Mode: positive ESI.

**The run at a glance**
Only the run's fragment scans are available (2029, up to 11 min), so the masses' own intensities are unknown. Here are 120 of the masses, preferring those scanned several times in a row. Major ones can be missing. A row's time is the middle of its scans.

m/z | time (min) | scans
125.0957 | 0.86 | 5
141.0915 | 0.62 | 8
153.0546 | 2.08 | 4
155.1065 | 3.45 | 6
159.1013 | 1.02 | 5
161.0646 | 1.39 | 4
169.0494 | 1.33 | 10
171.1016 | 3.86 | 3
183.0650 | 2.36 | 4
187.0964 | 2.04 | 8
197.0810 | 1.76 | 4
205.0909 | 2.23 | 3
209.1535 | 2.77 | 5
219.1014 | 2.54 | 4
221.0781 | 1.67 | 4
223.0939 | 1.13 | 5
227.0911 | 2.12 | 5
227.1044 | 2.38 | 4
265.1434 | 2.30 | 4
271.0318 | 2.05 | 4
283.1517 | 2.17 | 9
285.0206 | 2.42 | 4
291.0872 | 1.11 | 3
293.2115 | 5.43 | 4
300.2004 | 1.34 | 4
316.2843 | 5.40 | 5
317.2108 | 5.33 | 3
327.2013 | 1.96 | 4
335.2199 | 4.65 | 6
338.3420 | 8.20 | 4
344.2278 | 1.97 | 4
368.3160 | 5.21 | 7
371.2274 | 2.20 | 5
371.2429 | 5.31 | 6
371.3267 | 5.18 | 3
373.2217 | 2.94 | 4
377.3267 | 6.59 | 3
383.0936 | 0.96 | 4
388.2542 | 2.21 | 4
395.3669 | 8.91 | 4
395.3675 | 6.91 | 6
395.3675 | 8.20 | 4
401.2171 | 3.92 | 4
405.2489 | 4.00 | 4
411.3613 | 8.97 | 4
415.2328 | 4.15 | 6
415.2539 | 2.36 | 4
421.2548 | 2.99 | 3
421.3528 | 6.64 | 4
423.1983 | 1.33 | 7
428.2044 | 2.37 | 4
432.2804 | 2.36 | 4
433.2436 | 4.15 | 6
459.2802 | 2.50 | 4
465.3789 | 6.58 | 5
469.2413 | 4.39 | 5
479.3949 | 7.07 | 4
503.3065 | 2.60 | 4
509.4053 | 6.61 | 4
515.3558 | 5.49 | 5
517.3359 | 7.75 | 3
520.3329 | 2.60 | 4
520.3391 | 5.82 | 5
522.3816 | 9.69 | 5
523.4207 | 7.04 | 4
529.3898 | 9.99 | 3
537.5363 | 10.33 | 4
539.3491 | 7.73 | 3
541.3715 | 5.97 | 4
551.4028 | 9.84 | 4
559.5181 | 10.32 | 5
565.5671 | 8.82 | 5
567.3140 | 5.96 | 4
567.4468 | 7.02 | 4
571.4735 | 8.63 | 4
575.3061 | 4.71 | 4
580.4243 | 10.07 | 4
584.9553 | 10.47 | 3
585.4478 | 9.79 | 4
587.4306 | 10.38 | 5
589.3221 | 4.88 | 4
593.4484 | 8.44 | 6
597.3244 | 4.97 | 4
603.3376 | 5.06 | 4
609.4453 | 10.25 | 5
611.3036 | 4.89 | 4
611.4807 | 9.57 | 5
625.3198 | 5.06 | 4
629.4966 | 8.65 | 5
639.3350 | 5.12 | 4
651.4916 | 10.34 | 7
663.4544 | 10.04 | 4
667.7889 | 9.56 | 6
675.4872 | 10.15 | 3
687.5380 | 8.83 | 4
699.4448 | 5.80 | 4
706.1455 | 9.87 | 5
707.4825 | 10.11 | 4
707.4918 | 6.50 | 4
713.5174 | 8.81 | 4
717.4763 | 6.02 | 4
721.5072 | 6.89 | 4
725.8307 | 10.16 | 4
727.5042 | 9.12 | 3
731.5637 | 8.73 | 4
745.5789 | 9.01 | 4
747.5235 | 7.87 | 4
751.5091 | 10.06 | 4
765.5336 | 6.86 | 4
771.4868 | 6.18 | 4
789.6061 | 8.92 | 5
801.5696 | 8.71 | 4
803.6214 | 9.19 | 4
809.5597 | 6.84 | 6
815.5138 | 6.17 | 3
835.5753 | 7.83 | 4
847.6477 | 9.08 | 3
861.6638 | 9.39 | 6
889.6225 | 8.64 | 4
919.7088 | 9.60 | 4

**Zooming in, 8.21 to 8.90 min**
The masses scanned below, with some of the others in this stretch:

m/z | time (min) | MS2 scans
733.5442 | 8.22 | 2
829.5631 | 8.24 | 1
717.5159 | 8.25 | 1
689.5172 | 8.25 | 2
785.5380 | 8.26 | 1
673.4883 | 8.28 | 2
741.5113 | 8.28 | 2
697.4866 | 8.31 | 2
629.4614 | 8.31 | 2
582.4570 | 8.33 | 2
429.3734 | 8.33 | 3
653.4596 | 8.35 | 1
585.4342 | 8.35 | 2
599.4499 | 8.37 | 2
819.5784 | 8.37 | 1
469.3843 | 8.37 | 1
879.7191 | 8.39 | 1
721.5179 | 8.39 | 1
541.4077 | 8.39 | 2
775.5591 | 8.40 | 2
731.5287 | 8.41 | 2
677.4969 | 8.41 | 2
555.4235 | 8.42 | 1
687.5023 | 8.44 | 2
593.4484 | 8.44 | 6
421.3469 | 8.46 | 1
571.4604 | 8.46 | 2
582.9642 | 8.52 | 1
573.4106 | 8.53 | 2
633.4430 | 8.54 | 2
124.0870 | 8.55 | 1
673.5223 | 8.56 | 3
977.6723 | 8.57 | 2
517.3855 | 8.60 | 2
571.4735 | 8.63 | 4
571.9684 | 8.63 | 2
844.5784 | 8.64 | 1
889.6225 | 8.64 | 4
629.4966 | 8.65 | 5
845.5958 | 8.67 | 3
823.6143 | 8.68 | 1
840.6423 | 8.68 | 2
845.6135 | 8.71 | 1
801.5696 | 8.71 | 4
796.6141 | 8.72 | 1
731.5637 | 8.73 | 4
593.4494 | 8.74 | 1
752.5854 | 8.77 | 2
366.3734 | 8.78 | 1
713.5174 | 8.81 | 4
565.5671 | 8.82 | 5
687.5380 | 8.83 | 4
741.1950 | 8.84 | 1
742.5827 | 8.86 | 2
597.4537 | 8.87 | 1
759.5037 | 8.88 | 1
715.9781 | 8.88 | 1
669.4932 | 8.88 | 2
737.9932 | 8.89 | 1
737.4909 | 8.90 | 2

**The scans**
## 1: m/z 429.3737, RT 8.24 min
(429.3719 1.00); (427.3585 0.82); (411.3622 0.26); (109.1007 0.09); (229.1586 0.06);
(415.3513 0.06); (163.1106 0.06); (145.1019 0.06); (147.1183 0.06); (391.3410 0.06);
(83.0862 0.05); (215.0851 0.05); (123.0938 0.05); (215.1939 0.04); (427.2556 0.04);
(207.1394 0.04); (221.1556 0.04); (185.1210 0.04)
Ion formula C29H49O2+; adduct and structure open. A better scan would help confirm this.

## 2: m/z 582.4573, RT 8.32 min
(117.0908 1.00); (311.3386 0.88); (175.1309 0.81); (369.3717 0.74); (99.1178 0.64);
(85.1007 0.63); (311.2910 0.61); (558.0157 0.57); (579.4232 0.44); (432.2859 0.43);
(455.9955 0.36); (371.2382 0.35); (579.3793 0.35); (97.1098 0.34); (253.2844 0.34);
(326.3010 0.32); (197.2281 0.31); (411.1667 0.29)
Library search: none. Formula: undetermined. By mass alone: 117.0908 C6H13O2+, 85.1007 C6H13+.

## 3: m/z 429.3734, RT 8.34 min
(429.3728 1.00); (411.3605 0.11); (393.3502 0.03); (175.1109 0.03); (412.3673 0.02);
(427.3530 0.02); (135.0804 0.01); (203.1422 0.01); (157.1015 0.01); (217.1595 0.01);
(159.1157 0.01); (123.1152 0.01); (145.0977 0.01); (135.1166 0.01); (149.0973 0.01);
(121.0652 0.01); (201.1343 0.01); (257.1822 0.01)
Ion formula probably C29H49O2+.

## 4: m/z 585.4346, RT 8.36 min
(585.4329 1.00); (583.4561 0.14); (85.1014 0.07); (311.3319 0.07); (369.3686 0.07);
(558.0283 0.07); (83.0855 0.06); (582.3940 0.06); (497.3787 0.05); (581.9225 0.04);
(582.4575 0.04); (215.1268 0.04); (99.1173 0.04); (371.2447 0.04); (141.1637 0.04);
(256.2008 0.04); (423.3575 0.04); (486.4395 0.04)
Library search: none. Formula: undetermined. By mass alone: 141.1637 C10H21+, 85.1014 C6H13+, 83.0855 C6H11+.

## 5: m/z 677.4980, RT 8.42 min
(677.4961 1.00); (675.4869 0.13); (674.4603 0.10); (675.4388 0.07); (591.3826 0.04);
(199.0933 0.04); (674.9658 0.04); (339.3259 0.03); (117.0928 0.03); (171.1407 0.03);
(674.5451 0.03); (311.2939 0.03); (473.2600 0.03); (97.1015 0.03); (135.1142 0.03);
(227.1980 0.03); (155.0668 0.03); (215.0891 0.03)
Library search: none. Formula: undetermined. By mass alone: 97.1015 C7H13+.

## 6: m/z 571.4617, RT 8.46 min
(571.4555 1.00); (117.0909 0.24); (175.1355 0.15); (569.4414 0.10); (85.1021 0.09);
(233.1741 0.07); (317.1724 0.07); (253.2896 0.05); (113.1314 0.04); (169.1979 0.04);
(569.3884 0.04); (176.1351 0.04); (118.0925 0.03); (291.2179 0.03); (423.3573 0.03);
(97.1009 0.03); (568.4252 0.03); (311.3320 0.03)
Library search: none. Formula: undetermined. By mass alone: 117.0909 C6H13O2+, 97.1009 C7H13+.

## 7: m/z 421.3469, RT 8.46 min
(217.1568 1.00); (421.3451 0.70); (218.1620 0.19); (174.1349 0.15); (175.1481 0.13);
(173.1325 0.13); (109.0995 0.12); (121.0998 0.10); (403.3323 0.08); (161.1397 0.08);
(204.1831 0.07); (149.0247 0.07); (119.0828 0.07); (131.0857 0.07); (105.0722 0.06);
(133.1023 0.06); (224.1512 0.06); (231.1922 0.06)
Ion formula probably C30H45O+. A better scan would help confirm this.

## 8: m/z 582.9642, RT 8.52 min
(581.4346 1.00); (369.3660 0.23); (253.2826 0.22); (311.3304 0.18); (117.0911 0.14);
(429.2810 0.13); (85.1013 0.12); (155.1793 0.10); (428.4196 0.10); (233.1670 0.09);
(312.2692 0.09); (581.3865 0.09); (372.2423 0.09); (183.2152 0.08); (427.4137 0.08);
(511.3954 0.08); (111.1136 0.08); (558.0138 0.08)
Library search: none. Formula: undetermined. By mass alone: 155.1793 C11H23+, 117.0911 C6H13O2+, 85.1013 C6H13+.

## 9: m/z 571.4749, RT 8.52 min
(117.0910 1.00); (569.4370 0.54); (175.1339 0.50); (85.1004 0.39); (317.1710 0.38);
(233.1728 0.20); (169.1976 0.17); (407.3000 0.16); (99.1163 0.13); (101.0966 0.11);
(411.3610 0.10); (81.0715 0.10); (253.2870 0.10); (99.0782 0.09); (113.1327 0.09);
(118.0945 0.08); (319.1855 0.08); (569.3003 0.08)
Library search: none. Formula: undetermined. By mass alone: 117.0910 C6H13O2+, 113.1327 C8H17+, 99.1163 C7H15+.

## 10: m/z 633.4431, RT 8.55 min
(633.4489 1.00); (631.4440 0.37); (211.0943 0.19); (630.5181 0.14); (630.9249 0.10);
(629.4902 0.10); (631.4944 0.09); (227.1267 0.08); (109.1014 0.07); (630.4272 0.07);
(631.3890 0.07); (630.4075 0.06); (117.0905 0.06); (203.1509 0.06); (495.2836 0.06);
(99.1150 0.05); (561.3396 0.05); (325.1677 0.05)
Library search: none. Formula: undetermined. By mass alone: 117.0905 C6H13O2+, 109.1014 C8H13+.

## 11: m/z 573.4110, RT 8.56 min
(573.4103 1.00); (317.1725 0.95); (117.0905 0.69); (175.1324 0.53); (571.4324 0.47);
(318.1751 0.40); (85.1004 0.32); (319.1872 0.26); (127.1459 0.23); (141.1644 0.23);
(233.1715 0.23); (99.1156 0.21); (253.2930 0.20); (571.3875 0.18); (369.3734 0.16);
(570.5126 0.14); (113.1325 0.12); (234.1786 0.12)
Ion formula probably C33H58NaO6+. A better scan would help confirm this.
Peaks:
573.4103 = precursor
319.1872 = C17H28NaO4+
317.1725 = C17H26NaO4+
175.1324 = C9H19O3+
141.1644 = C10H21+
117.0905 = C6H13O2+
113.1325 = C8H17+
85.1004 = C6H13+

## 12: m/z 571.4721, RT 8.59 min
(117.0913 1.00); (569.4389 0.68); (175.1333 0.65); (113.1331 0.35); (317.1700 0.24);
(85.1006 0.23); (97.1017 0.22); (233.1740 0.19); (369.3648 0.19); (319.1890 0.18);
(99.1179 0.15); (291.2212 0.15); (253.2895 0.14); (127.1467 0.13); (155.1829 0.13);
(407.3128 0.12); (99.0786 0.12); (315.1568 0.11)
Ion formula probably C37H63O4+.
Peaks:
253.2895 = C18H37+
233.1740 = C12H25O4+
175.1333 = C9H19O3+
117.0913 = C6H13O2+
113.1331 = C8H17+
97.1017 = C7H13+
85.1006 = C6H13+

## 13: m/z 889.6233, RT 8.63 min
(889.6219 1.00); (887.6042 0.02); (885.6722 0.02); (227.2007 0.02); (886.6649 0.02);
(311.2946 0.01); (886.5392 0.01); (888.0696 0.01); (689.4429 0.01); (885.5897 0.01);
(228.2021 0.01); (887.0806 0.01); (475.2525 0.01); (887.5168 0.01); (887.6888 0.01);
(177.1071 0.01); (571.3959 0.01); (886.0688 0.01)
Ion formula probably C46H90NaO14+. A better scan would help confirm this.

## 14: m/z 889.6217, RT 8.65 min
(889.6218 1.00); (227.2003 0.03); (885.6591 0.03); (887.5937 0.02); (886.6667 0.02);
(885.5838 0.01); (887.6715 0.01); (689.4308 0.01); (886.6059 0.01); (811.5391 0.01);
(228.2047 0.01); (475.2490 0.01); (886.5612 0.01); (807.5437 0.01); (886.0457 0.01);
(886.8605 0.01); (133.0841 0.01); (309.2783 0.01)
Ion formula probably C46H90NaO14+. A better scan would help confirm this.

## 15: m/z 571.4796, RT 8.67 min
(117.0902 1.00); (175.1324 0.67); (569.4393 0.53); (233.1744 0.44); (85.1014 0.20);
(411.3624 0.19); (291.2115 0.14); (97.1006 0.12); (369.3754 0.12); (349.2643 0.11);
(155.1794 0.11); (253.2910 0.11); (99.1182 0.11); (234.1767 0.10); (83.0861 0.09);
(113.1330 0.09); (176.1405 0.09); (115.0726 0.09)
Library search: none. Formula: undetermined. By mass alone: 155.1794 C11H23+, 97.1006 C7H13+, 85.1014 C6H13+.

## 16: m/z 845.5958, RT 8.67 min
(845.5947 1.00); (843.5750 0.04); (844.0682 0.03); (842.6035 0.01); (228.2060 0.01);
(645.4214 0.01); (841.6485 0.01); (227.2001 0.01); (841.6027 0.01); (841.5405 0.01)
Ion formula probably C44H86NaO13+. A better scan would help confirm this.

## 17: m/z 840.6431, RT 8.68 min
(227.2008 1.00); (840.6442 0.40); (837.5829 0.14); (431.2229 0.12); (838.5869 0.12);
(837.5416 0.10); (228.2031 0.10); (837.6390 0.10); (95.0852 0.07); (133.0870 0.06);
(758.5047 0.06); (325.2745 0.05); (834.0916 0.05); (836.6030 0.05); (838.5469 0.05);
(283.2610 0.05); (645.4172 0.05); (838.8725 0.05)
[M+NH4]+ of C44H86O13; probably CCCCCCCCCCCC(=O)OCCOCCOCCOCCOCCOCCOCCOCCOCCOCCOC(=O)CCCCCCCCCCC or a near isomer. A better scan would help confirm this.
Peaks:
840.6442 = precursor
227.2008 = C14H27O2+
95.0852 = C7H11+

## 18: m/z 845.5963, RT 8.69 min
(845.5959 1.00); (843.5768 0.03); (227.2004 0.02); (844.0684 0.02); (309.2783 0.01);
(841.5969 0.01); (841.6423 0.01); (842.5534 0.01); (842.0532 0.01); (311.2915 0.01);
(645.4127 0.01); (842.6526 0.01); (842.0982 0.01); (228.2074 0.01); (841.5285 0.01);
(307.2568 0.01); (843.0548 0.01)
Appears at about the same time as scan 17, and together they fit one molecule, C44H86O13, as [M+NH4]+ there and [M+Na]+ here. So this ion is probably C44H86NaO13+.

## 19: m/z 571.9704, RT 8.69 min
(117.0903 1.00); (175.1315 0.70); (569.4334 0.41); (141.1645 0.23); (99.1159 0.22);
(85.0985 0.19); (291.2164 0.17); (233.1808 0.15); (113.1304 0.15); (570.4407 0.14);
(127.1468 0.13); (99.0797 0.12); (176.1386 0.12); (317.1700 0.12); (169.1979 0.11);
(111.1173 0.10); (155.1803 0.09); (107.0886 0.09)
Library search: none. Formula: undetermined.

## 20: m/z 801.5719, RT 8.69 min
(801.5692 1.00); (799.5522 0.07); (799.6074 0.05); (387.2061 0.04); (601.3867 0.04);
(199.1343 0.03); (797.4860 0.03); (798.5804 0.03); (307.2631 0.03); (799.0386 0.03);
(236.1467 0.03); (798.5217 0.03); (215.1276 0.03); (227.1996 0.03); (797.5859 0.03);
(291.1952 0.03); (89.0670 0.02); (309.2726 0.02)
Ion formula probably C42H82NaO12+. A better scan would help confirm this.

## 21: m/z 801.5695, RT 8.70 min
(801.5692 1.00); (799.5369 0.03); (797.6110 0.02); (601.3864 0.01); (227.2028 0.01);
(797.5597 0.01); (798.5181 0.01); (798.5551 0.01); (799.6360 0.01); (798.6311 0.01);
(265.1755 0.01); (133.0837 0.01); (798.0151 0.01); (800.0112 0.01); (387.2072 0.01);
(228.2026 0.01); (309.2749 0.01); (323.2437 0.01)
Ion formula probably C42H82NaO12+. A better scan would help confirm this.

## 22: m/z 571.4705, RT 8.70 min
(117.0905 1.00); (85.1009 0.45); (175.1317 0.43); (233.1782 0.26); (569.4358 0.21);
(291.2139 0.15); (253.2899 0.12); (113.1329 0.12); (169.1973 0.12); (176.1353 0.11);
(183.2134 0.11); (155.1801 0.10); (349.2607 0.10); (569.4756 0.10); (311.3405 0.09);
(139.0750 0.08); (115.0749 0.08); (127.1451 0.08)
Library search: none. Formula: undetermined. By mass alone: 117.0905 C6H13O2+, 115.0749 C6H11O2+, 85.1009 C6H13+.

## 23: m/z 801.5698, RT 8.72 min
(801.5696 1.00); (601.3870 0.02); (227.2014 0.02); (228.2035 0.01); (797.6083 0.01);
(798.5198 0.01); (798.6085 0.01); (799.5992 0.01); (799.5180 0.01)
Ion formula probably C42H82NaO12+. A better scan would help confirm this.

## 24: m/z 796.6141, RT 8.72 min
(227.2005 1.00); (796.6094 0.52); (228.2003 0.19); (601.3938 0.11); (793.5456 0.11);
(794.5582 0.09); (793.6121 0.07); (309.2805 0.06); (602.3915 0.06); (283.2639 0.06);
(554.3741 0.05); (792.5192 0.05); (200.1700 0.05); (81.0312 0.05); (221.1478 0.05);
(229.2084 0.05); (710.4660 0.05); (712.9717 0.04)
[M+NH4]+ of C42H82O12; probably CCCCCCCCCCCC(=O)OCCOCCOCCOCCOCCOCCOCCOCCOCCOC(=O)CCCCCCCCCCC or a near isomer. A better scan would help confirm this.
Peaks:
796.6094 = precursor
283.2639 = C18H35O2+
227.2005 = C14H27O2+

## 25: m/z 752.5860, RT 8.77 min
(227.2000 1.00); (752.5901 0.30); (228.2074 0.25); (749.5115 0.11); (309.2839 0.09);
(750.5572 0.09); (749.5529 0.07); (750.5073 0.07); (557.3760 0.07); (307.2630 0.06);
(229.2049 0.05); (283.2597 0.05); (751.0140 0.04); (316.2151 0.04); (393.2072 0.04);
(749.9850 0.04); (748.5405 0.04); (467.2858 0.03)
[M+NH4]+ of C40H78O11; probably CCCCCCCCCCCC(=O)OCCOCCOCCOCCOCCOCCOCCOCCOC(=O)CCCCCCCCCCC or a near isomer. A better scan would help confirm this.
Peaks:
752.5901 = precursor
307.2630 = C20H35O2+
227.2000 = C14H27O2+

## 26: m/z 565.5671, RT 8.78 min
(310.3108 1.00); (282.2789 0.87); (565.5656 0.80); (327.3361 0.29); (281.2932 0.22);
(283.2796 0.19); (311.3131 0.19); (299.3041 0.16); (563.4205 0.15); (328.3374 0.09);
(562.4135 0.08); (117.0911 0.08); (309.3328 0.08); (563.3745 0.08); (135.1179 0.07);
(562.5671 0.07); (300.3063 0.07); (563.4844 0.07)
[M+H]+ of C36H72N2O2; probably N-[2-(hexadecanoylamino)ethyl]octadecanamide, CCCCCCCCCCCCCCCCCC(=O)NCCNC(=O)CCCCCCCCCCCCCCC or a near isomer. Class: Fatty Acyls. A better scan would help confirm this.
Peaks:
565.5656 = precursor
327.3361 = C20H43N2O+
310.3108 = C20H40NO+
282.2789 = C18H36NO+
117.0911 = C6H13O2+

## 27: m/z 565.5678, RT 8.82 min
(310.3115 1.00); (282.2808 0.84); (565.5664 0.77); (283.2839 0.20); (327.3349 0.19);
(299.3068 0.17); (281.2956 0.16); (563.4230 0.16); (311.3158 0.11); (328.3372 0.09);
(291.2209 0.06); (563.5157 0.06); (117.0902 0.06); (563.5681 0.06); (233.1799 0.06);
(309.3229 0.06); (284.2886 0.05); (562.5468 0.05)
Ion formula C36H73N2O2+; adduct and structure open. A better scan would help confirm this.

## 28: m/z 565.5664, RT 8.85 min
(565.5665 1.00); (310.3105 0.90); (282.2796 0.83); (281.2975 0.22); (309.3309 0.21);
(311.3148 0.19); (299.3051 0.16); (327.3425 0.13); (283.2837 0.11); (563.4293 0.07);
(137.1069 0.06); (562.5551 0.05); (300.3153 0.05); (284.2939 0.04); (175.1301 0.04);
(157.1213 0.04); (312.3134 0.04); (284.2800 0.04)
[M+H]+ of C36H72N2O2; probably N-[2-(hexadecanoylamino)ethyl]octadecanamide, CCCCCCCCCCCCCCCCCC(=O)NCCNC(=O)CCCCCCCCCCCCCCC or a near isomer. Class: Fatty Acyls. A better scan would help confirm this.
Peaks:
565.5665 = precursor
310.3105 = C20H40NO+
299.3051 = C18H39N2O+
284.2939 = C18H38NO+
282.2796 = C18H36NO+
157.1213 = C9H17O2+
137.1069 = C8H13N2+

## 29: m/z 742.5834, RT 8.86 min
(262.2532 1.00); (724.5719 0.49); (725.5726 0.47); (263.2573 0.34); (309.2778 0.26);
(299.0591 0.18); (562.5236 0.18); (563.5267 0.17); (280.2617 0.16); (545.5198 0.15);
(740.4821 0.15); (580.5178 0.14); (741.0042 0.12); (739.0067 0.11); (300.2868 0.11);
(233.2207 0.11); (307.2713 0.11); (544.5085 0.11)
C42H80NO9+; most likely C42H79NO9 as [M+H]+. No structure assigned.

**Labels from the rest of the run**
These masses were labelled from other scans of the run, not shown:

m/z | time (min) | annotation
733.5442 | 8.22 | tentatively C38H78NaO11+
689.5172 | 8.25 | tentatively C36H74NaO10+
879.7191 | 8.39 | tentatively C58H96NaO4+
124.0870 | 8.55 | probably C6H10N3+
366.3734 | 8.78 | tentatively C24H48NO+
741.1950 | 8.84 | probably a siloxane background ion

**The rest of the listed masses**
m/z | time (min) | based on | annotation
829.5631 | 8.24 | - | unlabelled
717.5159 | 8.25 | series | probably a PEG-type polymer or detergent, in a series 44.026 Da apart in neutral mass
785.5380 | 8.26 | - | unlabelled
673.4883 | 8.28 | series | probably a PEG-type polymer or detergent, in a series 44.026 Da apart in neutral mass
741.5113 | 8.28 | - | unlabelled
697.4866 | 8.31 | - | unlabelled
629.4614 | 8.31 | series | probably a PEG-type polymer or detergent, in a series 44.026 Da apart in neutral mass
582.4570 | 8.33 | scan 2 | unlabelled
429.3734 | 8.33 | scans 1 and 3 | probably C29H49O2+
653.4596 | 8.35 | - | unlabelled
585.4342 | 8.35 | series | probably a PEG-type polymer or detergent, in a series 44.026 Da apart in neutral mass
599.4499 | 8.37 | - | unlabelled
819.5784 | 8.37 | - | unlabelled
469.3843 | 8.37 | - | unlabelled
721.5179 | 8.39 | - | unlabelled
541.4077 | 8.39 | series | probably a PEG-type polymer or detergent, in a series 44.026 Da apart in neutral mass
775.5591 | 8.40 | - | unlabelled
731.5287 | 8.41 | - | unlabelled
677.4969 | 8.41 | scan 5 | unlabelled
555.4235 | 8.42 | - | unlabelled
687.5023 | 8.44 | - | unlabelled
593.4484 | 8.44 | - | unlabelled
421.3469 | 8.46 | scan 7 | tentatively C30H45O+
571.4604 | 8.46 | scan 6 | unlabelled
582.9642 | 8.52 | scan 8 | unlabelled
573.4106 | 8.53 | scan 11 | tentatively C33H58NaO6+
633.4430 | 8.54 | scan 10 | unlabelled
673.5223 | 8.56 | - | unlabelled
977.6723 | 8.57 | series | probably a PEG-type polymer or detergent, in a series 44.026 Da apart in neutral mass
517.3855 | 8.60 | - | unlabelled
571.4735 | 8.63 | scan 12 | tentatively C37H63O4+
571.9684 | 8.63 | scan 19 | unlabelled
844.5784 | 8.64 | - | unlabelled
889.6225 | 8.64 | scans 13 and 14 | tentatively C46H90NaO14+, in a PEG-type series, so probably a contaminant
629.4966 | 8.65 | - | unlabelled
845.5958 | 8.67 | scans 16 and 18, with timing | probably [M+Na]+ of the molecule that gives 840.6423 (C44H86O13), usually a lab contaminant
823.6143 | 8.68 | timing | probably [M+H]+ of the molecule that gives 840.6423 (C44H86O13), usually a lab contaminant
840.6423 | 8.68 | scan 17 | likely CCCCCCCCCCCC(=O)OCCOCCOCCOCCOCCOCCOCCOCCOCCOCCOC(=O)CCCCCCCCCCC or an isomer, C44H86O13 [M+NH4]+, usually a lab contaminant
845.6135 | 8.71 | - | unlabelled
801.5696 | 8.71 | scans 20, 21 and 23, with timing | probably [M+Na]+ of the molecule that gives 796.6141 (C42H82O12), usually a lab contaminant
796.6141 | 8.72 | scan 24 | likely CCCCCCCCCCCC(=O)OCCOCCOCCOCCOCCOCCOCCOCCOCCOC(=O)CCCCCCCCCCC or an isomer, C42H82O12 [M+NH4]+, usually a lab contaminant
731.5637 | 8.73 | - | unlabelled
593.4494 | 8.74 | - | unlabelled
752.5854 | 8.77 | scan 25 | likely CCCCCCCCCCCC(=O)OCCOCCOCCOCCOCCOCCOCCOCCOC(=O)CCCCCCCCCCC or an isomer, C40H78O11 [M+NH4]+, usually a lab contaminant
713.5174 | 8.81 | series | probably a PEG-type polymer or detergent, in a series 44.026 Da apart in neutral mass
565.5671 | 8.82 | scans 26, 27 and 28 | likely N-[2-(hexadecanoylamino)ethyl]octadecanamide or an isomer, C36H72N2O2 [M+H]+, usually a lab contaminant
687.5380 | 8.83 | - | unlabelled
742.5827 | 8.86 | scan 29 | probably C42H79NO9 [M+H]+
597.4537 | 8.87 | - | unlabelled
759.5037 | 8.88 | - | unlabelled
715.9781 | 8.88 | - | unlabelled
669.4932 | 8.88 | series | probably a PEG-type polymer or detergent, in a series 44.026 Da apart in neutral mass
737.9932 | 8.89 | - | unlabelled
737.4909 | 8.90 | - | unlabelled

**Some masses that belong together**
- At 8.68 min, 3 masses probably come from one molecule, likely CCCCCCCCCCCC(=O)OCCOCCOCCOCCOCCOCCOCCOCCOCCOCCOC(=O)CCCCCCCCCCC or an isomer (C44H86O13), usually a lab contaminant: 840.6423 [M+NH4]+, 823.6143 [M+H]+ and 845.5958 [M+Na]+.
- At 8.72 min, 2 masses probably come from one molecule, likely CCCCCCCCCCCC(=O)OCCOCCOCCOCCOCCOCCOCCOCCOCCOC(=O)CCCCCCCCCCC or an isomer (C42H82O12), usually a lab contaminant: 796.6141 [M+NH4]+ and 801.5696 [M+Na]+.